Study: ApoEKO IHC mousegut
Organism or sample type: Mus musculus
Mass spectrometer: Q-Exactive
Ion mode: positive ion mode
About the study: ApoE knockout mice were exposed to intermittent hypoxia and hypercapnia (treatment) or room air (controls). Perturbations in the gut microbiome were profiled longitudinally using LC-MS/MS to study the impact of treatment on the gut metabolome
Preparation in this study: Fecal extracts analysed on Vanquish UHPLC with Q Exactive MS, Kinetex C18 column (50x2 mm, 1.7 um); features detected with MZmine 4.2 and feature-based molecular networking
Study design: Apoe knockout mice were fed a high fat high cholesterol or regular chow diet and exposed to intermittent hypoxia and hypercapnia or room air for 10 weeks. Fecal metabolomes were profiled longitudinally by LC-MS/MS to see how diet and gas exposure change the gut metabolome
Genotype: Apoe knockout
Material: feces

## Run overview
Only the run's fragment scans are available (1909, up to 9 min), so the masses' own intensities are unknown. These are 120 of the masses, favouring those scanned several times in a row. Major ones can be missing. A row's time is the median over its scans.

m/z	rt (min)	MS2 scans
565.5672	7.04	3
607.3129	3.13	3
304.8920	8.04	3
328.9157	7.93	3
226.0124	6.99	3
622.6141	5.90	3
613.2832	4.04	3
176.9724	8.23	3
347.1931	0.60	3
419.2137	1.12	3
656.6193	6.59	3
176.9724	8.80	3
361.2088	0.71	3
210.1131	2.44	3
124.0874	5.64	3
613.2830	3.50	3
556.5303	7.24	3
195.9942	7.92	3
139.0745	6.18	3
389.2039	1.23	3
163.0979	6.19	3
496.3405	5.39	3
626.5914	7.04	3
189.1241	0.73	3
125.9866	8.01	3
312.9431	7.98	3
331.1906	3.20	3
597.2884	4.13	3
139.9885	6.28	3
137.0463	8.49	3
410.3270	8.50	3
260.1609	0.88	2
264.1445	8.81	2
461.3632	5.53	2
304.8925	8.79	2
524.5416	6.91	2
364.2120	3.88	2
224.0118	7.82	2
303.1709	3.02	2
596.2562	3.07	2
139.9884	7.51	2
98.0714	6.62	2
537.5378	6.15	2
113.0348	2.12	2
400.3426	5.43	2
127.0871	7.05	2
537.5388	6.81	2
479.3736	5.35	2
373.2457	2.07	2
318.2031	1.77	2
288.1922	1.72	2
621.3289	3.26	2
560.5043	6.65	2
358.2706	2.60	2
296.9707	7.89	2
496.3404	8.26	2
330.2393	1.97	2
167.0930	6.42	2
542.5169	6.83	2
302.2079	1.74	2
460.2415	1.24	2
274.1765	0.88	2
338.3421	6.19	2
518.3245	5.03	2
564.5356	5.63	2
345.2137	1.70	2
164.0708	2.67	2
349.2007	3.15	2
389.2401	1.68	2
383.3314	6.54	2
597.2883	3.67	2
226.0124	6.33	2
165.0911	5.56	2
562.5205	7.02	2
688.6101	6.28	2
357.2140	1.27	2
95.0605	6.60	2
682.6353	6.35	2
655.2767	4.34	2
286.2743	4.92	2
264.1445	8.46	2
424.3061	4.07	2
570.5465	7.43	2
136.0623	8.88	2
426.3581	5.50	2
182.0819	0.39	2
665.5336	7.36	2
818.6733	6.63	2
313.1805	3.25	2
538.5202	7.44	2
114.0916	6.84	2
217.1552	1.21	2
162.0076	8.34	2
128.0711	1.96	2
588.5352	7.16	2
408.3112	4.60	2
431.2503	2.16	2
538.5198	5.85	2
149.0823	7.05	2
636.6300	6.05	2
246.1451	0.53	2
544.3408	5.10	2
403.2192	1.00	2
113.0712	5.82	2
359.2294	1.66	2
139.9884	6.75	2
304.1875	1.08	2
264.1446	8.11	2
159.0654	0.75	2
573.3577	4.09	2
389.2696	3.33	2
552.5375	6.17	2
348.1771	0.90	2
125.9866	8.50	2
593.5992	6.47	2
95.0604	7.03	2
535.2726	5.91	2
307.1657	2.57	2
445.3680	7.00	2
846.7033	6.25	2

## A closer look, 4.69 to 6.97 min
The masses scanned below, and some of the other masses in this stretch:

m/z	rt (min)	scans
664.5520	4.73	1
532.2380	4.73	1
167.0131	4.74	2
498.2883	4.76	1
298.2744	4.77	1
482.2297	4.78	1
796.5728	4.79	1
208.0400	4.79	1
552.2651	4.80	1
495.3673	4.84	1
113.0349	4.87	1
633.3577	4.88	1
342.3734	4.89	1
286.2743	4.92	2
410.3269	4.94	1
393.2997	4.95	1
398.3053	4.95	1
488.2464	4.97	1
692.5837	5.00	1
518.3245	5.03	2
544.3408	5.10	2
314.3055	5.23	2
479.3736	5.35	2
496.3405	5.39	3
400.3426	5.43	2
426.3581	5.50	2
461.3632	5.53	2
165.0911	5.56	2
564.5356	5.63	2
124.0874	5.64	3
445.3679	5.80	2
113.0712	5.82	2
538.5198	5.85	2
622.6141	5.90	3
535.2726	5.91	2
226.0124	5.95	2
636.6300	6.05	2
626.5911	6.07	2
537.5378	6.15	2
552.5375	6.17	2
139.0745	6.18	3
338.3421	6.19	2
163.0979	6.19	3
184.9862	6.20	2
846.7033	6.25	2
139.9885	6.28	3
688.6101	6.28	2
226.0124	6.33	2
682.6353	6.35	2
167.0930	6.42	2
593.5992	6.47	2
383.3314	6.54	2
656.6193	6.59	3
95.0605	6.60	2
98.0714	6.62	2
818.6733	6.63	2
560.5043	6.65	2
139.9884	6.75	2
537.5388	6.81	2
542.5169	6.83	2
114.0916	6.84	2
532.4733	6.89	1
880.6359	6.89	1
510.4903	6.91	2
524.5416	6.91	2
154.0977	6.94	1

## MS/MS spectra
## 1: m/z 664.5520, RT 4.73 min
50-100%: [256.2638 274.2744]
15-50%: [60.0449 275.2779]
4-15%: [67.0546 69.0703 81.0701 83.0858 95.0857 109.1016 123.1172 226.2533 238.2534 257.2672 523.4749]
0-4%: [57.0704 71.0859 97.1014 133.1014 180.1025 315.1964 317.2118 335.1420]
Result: Tentative composition C40H74NO6+.
Peak formulas, by exact mass:
- 523.4749: C33H63O4+
- 274.2744: C16H36NO2+
- 256.2638: C16H34NO+
- 238.2534: C16H32N+
- 226.2533: C15H32N+
- 123.1172: C9H15+
- 109.1016: C8H13+
- 95.0857: C7H11+
- 83.0858: C6H11+
- 81.0701: C6H9+
- 69.0703: C5H9+
- 67.0546: C5H7+
- 60.0449: C2H6NO+

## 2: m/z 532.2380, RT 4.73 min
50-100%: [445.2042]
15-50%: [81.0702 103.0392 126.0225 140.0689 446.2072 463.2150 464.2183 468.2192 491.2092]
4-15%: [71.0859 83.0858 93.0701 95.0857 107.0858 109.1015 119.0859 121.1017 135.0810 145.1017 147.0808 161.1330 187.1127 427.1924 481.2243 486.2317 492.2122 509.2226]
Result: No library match. No formula scored well. Fragments with one fitting formula: 161.1330 C12H17+, 145.1017 C11H13+, 135.0810 C9H11O+, 121.1017 C9H13+, 119.0859 C9H11+, 109.1015 C8H13+, 107.0858 C8H11+, 103.0392 C4H7O3+, 95.0857 C7H11+, 93.0701 C7H9+, 83.0858 C6H11+, 81.0702 C6H9+, 71.0859 C5H11+.

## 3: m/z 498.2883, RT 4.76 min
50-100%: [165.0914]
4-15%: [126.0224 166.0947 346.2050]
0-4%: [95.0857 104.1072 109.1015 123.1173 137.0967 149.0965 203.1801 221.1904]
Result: Likely formula C26H43NO6S ([M+H]+, ion C26H44NO6S+). Likely class: Prenol lipids.
Ranked candidates for C26H43NO6S [M+H]+:
- Cc1c(C)c2c(c(C)c1O)CCC(C)(CCCC(C)CCCC(C)C(=O)NCCS(=O)(=O)O)O2 (in silico): 0.16
- other: 0.84
Peak formulas, by exact mass:
- 346.2050: C17H32NO4S+
- 165.0914: C10H13O2+
- 126.0224: C2H8NO3S+

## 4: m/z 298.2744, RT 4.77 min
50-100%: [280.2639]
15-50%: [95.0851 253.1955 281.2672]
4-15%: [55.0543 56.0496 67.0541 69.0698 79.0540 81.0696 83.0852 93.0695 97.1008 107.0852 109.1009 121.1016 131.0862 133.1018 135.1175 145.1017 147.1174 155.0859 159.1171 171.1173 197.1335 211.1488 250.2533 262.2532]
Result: Likely formula C18H35NO2 ([M+H]+, ion C18H36NO2+).
Peak formulas, by exact mass:
- 280.2639: C18H34NO+
- 262.2532: C18H32N+
- 250.2533: C17H32N+
- 159.1171: C12H15+
- 147.1174: C11H15+
- 145.1017: C11H13+
- 135.1175: C10H15+
- 133.1018: C10H13+
- 131.0862: C10H11+
- 121.1016: C9H13+
- 109.1009: C8H13+
- 107.0852: C8H11+
- 97.1008: C7H13+
- 95.0851: C7H11+
- 93.0695: C7H9+
- 83.0852: C6H11+
- 81.0696: C6H9+
- 79.0540: C6H7+
- 69.0698: C5H9+
- 67.0541: C5H7+
- 56.0496: C3H6N+
- 55.0543: C4H7+

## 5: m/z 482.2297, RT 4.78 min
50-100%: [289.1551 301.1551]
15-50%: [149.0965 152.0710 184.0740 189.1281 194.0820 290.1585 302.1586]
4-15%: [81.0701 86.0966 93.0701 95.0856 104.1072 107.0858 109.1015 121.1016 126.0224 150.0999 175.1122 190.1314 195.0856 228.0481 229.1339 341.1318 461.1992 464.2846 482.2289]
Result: Likely formula C26H31N3O6 ([M+H]+, ion C26H32N3O6+).
Peak formulas, by exact mass:
- 482.2289: C26H32N3O6+ (precursor)
- 301.1551: C17H21N2O3+
- 289.1551: C16H21N2O3+
- 229.1339: C14H17N2O+
- 194.0820: C10H12NO3+
- 189.1281: C13H17O+
- 175.1122: C12H15O+
- 152.0710: C8H10NO2+
- 149.0965: C10H13O+
- 121.1016: C9H13+
- 109.1015: C8H13+
- 107.0858: C8H11+
- 104.1072: C5H14NO+
- 95.0856: C7H11+
- 93.0701: C7H9+
- 86.0966: C5H12N+
- 81.0701: C6H9+

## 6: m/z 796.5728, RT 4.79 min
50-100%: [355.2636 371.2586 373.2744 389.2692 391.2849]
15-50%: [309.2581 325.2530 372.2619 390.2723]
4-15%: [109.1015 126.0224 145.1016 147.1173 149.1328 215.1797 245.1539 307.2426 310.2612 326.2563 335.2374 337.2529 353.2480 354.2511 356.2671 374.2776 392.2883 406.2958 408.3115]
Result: Tentative composition C48H78NO8+.
Ranked candidates for C48H74O8 [M+NH4]+:
- CC(CCC(=O)O)C1CCC2C3CCC4CC(OC(=O)CCC(C)C5CCC6C7C(O)CC8CC(O)CCC8(C)C7CC(=O)C56C)CCC4(C)C3CC(=O)C12C (in silico): 0.13
- other: 0.87
Peak formulas, by exact mass:
- 408.3115: C24H42NO4+
- 406.2958: C24H40NO4+
- 391.2849: C24H39O4+
- 389.2692: C24H37O4+
- 373.2744: C24H37O3+
- 371.2586: C24H35O3+
- 355.2636: C24H35O2+
- 353.2480: C24H33O2+
- 337.2529: C24H33O+
- 335.2374: C24H31O+
- 325.2530: C23H33O+
- 309.2581: C23H33+
- 307.2426: C23H31+
- 245.1539: C16H21O2+
- 215.1797: C16H23+
- 149.1328: C11H17+
- 147.1173: C11H15+
- 145.1016: C11H13+
- 109.1015: C8H13+

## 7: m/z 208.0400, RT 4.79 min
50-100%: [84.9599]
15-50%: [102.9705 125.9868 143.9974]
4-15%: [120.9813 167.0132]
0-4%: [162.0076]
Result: Reads as calcium adduct ion (CaC7H10N3O2+).

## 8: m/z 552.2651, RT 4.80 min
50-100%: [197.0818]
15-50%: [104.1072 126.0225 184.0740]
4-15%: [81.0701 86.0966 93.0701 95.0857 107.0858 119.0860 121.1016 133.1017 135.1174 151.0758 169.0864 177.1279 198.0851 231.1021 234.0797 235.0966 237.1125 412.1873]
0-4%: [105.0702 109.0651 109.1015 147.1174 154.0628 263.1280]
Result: Tentative composition C24H42NO13+. The call may need more than this one scan.
Peak formulas, by exact mass:
- 237.1125: C13H17O4+
- 235.0966: C13H15O4+
- 231.1021: C14H15O3+
- 197.0818: C10H13O4+
- 177.1279: C12H17O+
- 169.0864: C9H13O3+
- 151.0758: C9H11O2+
- 135.1174: C10H15+
- 133.1017: C10H13+
- 121.1016: C9H13+
- 119.0860: C9H11+
- 107.0858: C8H11+
- 95.0857: C7H11+
- 93.0701: C7H9+
- 81.0701: C6H9+

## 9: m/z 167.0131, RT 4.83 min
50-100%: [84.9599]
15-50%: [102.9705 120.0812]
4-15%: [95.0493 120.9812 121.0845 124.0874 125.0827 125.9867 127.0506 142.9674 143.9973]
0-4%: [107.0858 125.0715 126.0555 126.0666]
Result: Reads as calcium adduct ion (CaC5H7N2O2+). A better scan would help confirm this.

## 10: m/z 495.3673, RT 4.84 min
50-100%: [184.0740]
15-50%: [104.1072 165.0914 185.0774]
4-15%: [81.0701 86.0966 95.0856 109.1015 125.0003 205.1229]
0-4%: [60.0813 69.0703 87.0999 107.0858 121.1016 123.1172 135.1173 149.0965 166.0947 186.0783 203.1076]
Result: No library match. No formula scored well. Fragments with one fitting formula: 104.1072 C5H14NO+, 86.0966 C5H12N+, 81.0701 C6H9+. Often a marker: 104.1072 (choline); isomers are possible.

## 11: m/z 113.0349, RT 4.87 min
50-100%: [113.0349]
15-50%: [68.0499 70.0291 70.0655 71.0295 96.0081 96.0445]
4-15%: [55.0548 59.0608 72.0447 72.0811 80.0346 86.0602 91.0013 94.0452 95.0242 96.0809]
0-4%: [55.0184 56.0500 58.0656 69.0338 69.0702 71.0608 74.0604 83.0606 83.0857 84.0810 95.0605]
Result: Ion formula C4H5N2O2+; adduct and structure open.

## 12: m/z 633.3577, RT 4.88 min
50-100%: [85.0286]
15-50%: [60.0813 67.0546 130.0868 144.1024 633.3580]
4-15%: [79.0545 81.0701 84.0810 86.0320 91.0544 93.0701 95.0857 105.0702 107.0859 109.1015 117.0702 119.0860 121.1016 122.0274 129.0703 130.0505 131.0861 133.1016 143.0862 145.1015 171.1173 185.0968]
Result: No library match. Formula candidates: C34H53N2O7S+, score 0.36. Fragments with one fitting formula: 145.1015 C11H13+, 144.1024 C7H14NO2+, 133.1016 C10H13+, 131.0861 C10H11+, 130.0868 C6H12NO2+, 129.0703 C10H9+, 121.1016 C9H13+, 119.0860 C9H11+, 117.0702 C9H9+, 109.1015 C8H13+, 107.0859 C8H11+, 105.0702 C8H9+, 95.0857 C7H11+, 93.0701 C7H9+, 91.0544 C7H7+, 85.0286 C4H5O2+, 84.0810 C5H10N+, 81.0701 C6H9+, 79.0545 C6H7+, 67.0546 C5H7+, 60.0813 C3H10N+. Often a marker: 85.0286 (the acylcarnitine marker); isomers are possible.

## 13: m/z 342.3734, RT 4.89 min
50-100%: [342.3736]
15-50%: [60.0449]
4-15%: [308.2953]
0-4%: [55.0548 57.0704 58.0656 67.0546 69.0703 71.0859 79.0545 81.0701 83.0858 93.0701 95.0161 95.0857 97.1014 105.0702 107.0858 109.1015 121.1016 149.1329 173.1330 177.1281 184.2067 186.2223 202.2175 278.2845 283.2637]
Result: Likely formula C22H48NO ([M]+, ion C22H48NO+).
Ranked candidates for C22H48NO [M]+:
- CCCCCCCCCC[N+](C)(C)CCCCCCCCCCO (in silico): 0.19
- other: 0.81
Peak formulas, by exact mass:
- 342.3736: C22H48NO+ (precursor)
- 202.2175: C12H28NO+
- 186.2223: C12H28N+
- 184.2067: C12H26N+
- 109.1015: C8H13+
- 95.0857: C7H11+
- 83.0858: C6H11+
- 81.0701: C6H9+
- 71.0859: C5H11+
- 69.0703: C5H9+
- 67.0546: C5H7+
- 60.0449: C2H6NO+
- 58.0656: C3H8N+
- 57.0704: C4H9+
- 55.0548: C4H7+

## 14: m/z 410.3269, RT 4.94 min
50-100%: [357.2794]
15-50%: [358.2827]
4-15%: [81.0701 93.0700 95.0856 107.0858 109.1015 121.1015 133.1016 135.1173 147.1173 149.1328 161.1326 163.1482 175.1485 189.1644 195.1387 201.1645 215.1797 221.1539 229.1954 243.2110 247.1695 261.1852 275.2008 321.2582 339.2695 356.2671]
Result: Likely Deoxycholic acid, CC(CCC(=O)O)C1CCC2C3CCC4CC(O)CCC4(C)C3CC(O)C12C or a close isomer (C24H40O4, [M+NH4]+). Likely class: Steroids and steroid derivatives.
Ranked candidates for C24H40O4 [M+NH4]+:
- Deoxycholic acid, CC(CCC(=O)O)C1CCC2C3CCC4CC(O)CCC4(C)C3CC(O)C12C: 0.21
- Hyodeoxycholic acid, CC(CCC(=O)O)C1CCC2C3CC(O)C4CC(O)CCC4(C)C3CCC12C: 0.08
- ChenoDeoxyCholic acid, CC(CCC(=O)O)C1CCC2C3C(O)CC4CC(O)CCC4(C)C3CCC12C: 0.08
- CC(CCC(=O)O)C1CCC2C3CCC4CC(O)CCC4(C)C3C(O)CC12C: 0.04
- 11beta,12beta-Dihydroxy-5beta-cholan-24-oic Acid, CC(CCC(=O)O)C1CCC2C3CCC4CCCCC4(C)C3C(O)C(O)C12C: 0.04
- other: 0.55
Peak formulas, by exact mass:
- 357.2794: C24H37O2+
- 339.2695: C24H35O+
- 321.2582: C24H33+
- 221.1539: C14H21O2+
- 215.1797: C16H23+
- 201.1645: C15H21+
- 195.1387: C12H19O2+
- 189.1644: C14H21+
- 175.1485: C13H19+
- 163.1482: C12H19+
- 161.1326: C12H17+
- 149.1328: C11H17+
- 147.1173: C11H15+
- 135.1173: C10H15+
- 133.1016: C10H13+
- 121.1015: C9H13+
- 109.1015: C8H13+
- 107.0858: C8H11+
- 95.0856: C7H11+
- 93.0700: C7H9+
- 81.0701: C6H9+

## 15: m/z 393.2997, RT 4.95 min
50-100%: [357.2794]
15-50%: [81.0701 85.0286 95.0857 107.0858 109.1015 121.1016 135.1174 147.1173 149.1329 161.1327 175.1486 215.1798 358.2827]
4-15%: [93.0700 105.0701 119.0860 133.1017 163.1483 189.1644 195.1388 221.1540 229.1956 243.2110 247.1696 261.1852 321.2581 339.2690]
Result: Elutes with scan 14, and the two masses fit one molecule, C24H40O4, as [M+NH4]+ there and [M+H]+ here. From this scan alone: C24H40O4, seen as [M+H]+. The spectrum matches ChenoDeoxyCholic acid, CC(CCC(=O)O)C1CCC2C3C(O)CC4CC(O)CCC4(C)C3CCC12C (MSI level 2). No standard was run, so an isomer is possible. Compound class: Lipids and lipid-like molecules > Steroids and steroid derivatives.
Peak formulas, by exact mass:
- 357.2794: C24H37O2+
- 339.2690: C24H35O+
- 321.2581: C24H33+
- 261.1852: C17H25O2+
- 247.1696: C16H23O2+
- 243.2110: C18H27+
- 229.1956: C17H25+
- 221.1540: C14H21O2+
- 215.1798: C16H23+
- 195.1388: C12H19O2+
- 189.1644: C14H21+
- 175.1486: C13H19+
- 163.1483: C12H19+
- 161.1327: C12H17+
- 149.1329: C11H17+
- 147.1173: C11H15+
- 135.1174: C10H15+
- 133.1017: C10H13+
- 121.1016: C9H13+
- 119.0860: C9H11+
- 109.1015: C8H13+
- 107.0858: C8H11+
- 105.0701: C8H9+
- 95.0857: C7H11+
- 93.0700: C7H9+
- 81.0701: C6H9+

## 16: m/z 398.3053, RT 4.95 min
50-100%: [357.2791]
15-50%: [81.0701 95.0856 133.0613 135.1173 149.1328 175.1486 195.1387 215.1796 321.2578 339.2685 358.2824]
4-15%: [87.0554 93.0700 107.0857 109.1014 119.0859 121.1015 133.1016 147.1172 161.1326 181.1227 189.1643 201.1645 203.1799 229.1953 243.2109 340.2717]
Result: Tentative composition C26H40NO2+.
Ranked candidates for C26H43NO4 [M+H-2H2O]+:
- CC(=O)NC1CC2CC(O)CCC2(C)C2CCC3(C)C(C(C)CCC(=O)O)CCC3C12: 0.10
- CC(=O)NC1CCC2(C)C(C1)CC(O)C1C2CCC2(C)C(C(C)CCC(=O)O)CCC12 (in silico): 0.07
- other: 0.83
Peak formulas, by exact mass:
- 357.2791: C24H37O2+
- 339.2685: C24H35O+
- 321.2578: C24H33+
- 243.2109: C18H27+
- 229.1953: C17H25+
- 215.1796: C16H23+
- 203.1799: C15H23+
- 201.1645: C15H21+
- 195.1387: C12H19O2+
- 189.1643: C14H21+
- 181.1227: C11H17O2+
- 175.1486: C13H19+
- 161.1326: C12H17+
- 149.1328: C11H17+
- 147.1172: C11H15+
- 135.1173: C10H15+
- 133.1016: C10H13+
- 121.1015: C9H13+
- 119.0859: C9H11+
- 109.1014: C8H13+
- 107.0857: C8H11+
- 95.0856: C7H11+
- 93.0700: C7H9+
- 81.0701: C6H9+

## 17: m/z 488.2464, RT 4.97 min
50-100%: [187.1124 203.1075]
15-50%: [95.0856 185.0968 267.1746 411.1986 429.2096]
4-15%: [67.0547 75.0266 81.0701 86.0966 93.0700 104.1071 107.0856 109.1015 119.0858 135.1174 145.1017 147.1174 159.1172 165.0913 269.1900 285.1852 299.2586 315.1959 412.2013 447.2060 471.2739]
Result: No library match. Formula candidates: C27H38NO5S+, score 0.71. If C27H38NO5S+: fragment formulas: 429.2096 C25H33O4S+, 411.1986 C25H31O3S+, 315.1959 C20H27O3+, 285.1852 C19H25O2+, 269.1900 C19H25O+, 267.1746 C19H23O+, 203.1075 C13H15O2+, 187.1124 C13H15O+, 185.0968 C13H13O+, 165.0913 C10H13O2+, 159.1172 C12H15+, 147.1174 C11H15+, 145.1017 C11H13+, 135.1174 C10H15+, 119.0858 C9H11+, 109.1015 C8H13+, 107.0856 C8H11+, 104.1071 C5H14NO+, 95.0856 C7H11+, 93.0700 C7H9+, 86.0966 C5H12N+, 81.0701 C6H9+, 75.0266 C3H7S+, 67.0547 C5H7+.

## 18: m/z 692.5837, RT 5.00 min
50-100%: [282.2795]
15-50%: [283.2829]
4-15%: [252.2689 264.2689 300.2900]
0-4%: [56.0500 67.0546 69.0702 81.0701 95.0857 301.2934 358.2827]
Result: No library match. Formula candidates: C42H78NO6+, score 0.73. The first would be C42H74O6 as [M+NH4]+. If C42H78NO6+: fragments: 300.2900 C18H38NO2+, 282.2795 C18H36NO+, 264.2689 C18H34N+, 252.2689 C17H34N+.

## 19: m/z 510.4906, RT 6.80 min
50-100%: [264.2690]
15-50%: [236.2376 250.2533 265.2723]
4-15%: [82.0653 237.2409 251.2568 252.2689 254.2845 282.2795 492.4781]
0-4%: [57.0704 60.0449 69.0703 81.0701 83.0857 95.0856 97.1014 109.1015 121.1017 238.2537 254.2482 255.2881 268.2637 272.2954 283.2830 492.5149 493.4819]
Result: Fragments are those of a ceramide. Mass fits Cer 18:1;O2/14:0, C32H63NO3, as [M+H]+.
Peak formulas, by exact mass:
- 492.4781: C32H62NO2+
- 282.2795: C18H36NO+
- 264.2690: C18H34N+
- 254.2845: C17H36N+
- 252.2689: C17H34N+
- 250.2533: C17H32N+
- 236.2376: C16H30N+
- 82.0653: C5H8N+

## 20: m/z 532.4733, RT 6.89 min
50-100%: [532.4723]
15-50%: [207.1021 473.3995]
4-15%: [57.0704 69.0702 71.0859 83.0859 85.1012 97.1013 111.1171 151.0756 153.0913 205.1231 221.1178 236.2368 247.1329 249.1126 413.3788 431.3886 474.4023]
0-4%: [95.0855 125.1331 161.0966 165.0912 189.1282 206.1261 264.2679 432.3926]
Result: Elutes with scan 19, and the two masses fit one molecule, C32H63NO3, as [M+H]+ there and [M+Na]+ here. From this scan alone: Tentative composition C34H62NO3+.
Peak formulas, by exact mass:
- 532.4723: C34H62NO3+ (precursor)
- 473.3995: C31H53O3+
- 431.3886: C29H51O2+
- 413.3788: C29H49O+
- 247.1329: C15H19O3+
- 221.1178: C13H17O3+
- 207.1021: C12H15O3+
- 205.1231: C13H17O2+
- 189.1282: C13H17O+
- 165.0912: C10H13O2+
- 161.0966: C11H13O+
- 153.0913: C9H13O2+
- 151.0756: C9H11O2+
- 125.1331: C9H17+
- 111.1171: C8H15+
- 97.1013: C7H13+
- 95.0855: C7H11+
- 85.1012: C6H13+
- 83.0859: C6H11+
- 71.0859: C5H11+
- 69.0702: C5H9+
- 57.0704: C4H9+

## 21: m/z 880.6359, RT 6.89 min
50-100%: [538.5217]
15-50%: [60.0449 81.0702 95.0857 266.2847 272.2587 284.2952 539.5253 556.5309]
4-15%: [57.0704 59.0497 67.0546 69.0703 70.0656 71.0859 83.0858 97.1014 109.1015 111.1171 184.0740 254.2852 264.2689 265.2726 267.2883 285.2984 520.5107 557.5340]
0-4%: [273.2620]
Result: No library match. No formula scored well. Precursor loses C12H20O10 to 556.5309. Fragments with one fitting formula: 111.1171 C8H15+, 109.1015 C8H13+, 97.1014 C7H13+, 95.0857 C7H11+, 83.0858 C6H11+, 81.0702 C6H9+, 71.0859 C5H11+, 69.0703 C5H9+, 67.0546 C5H7+, 60.0449 C2H6NO+, 59.0497 C3H7O+.

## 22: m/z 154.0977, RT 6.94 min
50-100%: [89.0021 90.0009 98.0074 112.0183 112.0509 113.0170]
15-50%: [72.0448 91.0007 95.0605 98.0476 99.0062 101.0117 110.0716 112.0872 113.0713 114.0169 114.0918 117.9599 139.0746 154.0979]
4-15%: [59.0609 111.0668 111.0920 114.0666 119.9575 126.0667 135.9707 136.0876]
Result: Ion formula C7H12N3O+; adduct and structure open. Much of the strong signal is not assigned to this ion.

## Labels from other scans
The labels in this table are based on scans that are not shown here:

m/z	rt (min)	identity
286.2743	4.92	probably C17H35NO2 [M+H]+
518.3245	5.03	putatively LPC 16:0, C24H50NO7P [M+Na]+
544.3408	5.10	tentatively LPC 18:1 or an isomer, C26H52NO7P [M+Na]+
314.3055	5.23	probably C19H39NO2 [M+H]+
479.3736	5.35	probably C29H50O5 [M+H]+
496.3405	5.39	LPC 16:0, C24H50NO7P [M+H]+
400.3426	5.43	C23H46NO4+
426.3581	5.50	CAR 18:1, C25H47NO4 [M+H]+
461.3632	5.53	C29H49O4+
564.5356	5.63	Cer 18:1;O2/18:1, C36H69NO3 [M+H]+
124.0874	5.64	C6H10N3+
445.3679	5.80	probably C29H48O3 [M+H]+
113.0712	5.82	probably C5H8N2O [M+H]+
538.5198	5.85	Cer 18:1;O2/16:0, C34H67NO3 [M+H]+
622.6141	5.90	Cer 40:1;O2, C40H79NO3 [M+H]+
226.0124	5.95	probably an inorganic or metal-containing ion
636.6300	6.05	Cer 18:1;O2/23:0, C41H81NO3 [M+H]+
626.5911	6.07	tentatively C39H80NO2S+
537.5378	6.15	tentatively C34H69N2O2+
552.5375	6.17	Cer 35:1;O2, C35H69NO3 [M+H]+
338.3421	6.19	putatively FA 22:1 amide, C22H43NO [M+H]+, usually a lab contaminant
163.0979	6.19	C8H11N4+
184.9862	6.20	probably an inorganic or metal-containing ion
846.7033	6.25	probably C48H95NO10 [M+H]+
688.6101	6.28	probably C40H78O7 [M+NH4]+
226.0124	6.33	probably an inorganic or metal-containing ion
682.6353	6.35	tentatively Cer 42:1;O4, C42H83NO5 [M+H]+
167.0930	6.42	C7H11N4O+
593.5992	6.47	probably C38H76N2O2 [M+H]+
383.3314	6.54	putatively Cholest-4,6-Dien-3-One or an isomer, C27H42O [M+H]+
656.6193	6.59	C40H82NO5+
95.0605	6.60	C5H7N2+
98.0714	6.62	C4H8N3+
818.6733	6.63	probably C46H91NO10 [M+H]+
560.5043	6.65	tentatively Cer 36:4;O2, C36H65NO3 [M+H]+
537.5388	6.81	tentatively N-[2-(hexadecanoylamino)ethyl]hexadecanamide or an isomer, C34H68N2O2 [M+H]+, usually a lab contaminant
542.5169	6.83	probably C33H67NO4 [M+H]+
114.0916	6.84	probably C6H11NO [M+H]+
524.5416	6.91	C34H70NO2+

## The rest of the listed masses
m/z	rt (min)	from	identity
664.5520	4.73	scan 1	tentatively C40H74NO6+
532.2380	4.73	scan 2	unknown
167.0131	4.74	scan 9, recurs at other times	probably a calcium adduct ion (perhaps background, or a peak's tail)
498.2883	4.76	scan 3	probably C26H43NO6S [M+H]+
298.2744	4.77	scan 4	probably C18H35NO2 [M+H]+
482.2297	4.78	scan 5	probably C26H31N3O6 [M+H]+
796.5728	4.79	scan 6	tentatively C48H78NO8+
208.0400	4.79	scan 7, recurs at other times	probably a calcium adduct ion (perhaps background, or a peak's tail)
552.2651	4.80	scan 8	tentatively C24H42NO13+
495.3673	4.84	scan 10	unknown
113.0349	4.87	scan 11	probably C4H5N2O2+
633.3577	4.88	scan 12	unknown
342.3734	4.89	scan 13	probably C22H48NO [M]+
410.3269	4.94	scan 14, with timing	likely Deoxycholic acid or an isomer, C24H40O4 [M+NH4]+, though it may just be [M+NH4]+ of the molecule that gives 393.2997 (putatively ChenoDeoxyCholic acid)
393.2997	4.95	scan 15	putatively ChenoDeoxyCholic acid, C24H40O4 [M+H]+
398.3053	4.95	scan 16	tentatively C26H40NO2+
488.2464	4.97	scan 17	unknown
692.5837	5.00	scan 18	unknown
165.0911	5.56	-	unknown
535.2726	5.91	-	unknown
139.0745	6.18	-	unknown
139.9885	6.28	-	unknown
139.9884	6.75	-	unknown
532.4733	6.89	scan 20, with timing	tentatively C34H62NO3+, though it may just be [M+Na]+ of the molecule that gives 510.4903 (Cer 18:1;O2/14:0)
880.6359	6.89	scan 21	unknown
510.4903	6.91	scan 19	Cer 18:1;O2/14:0, C32H63NO3 [M+H]+
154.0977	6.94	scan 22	probably C7H12N3O+ (the spectrum may be mixed)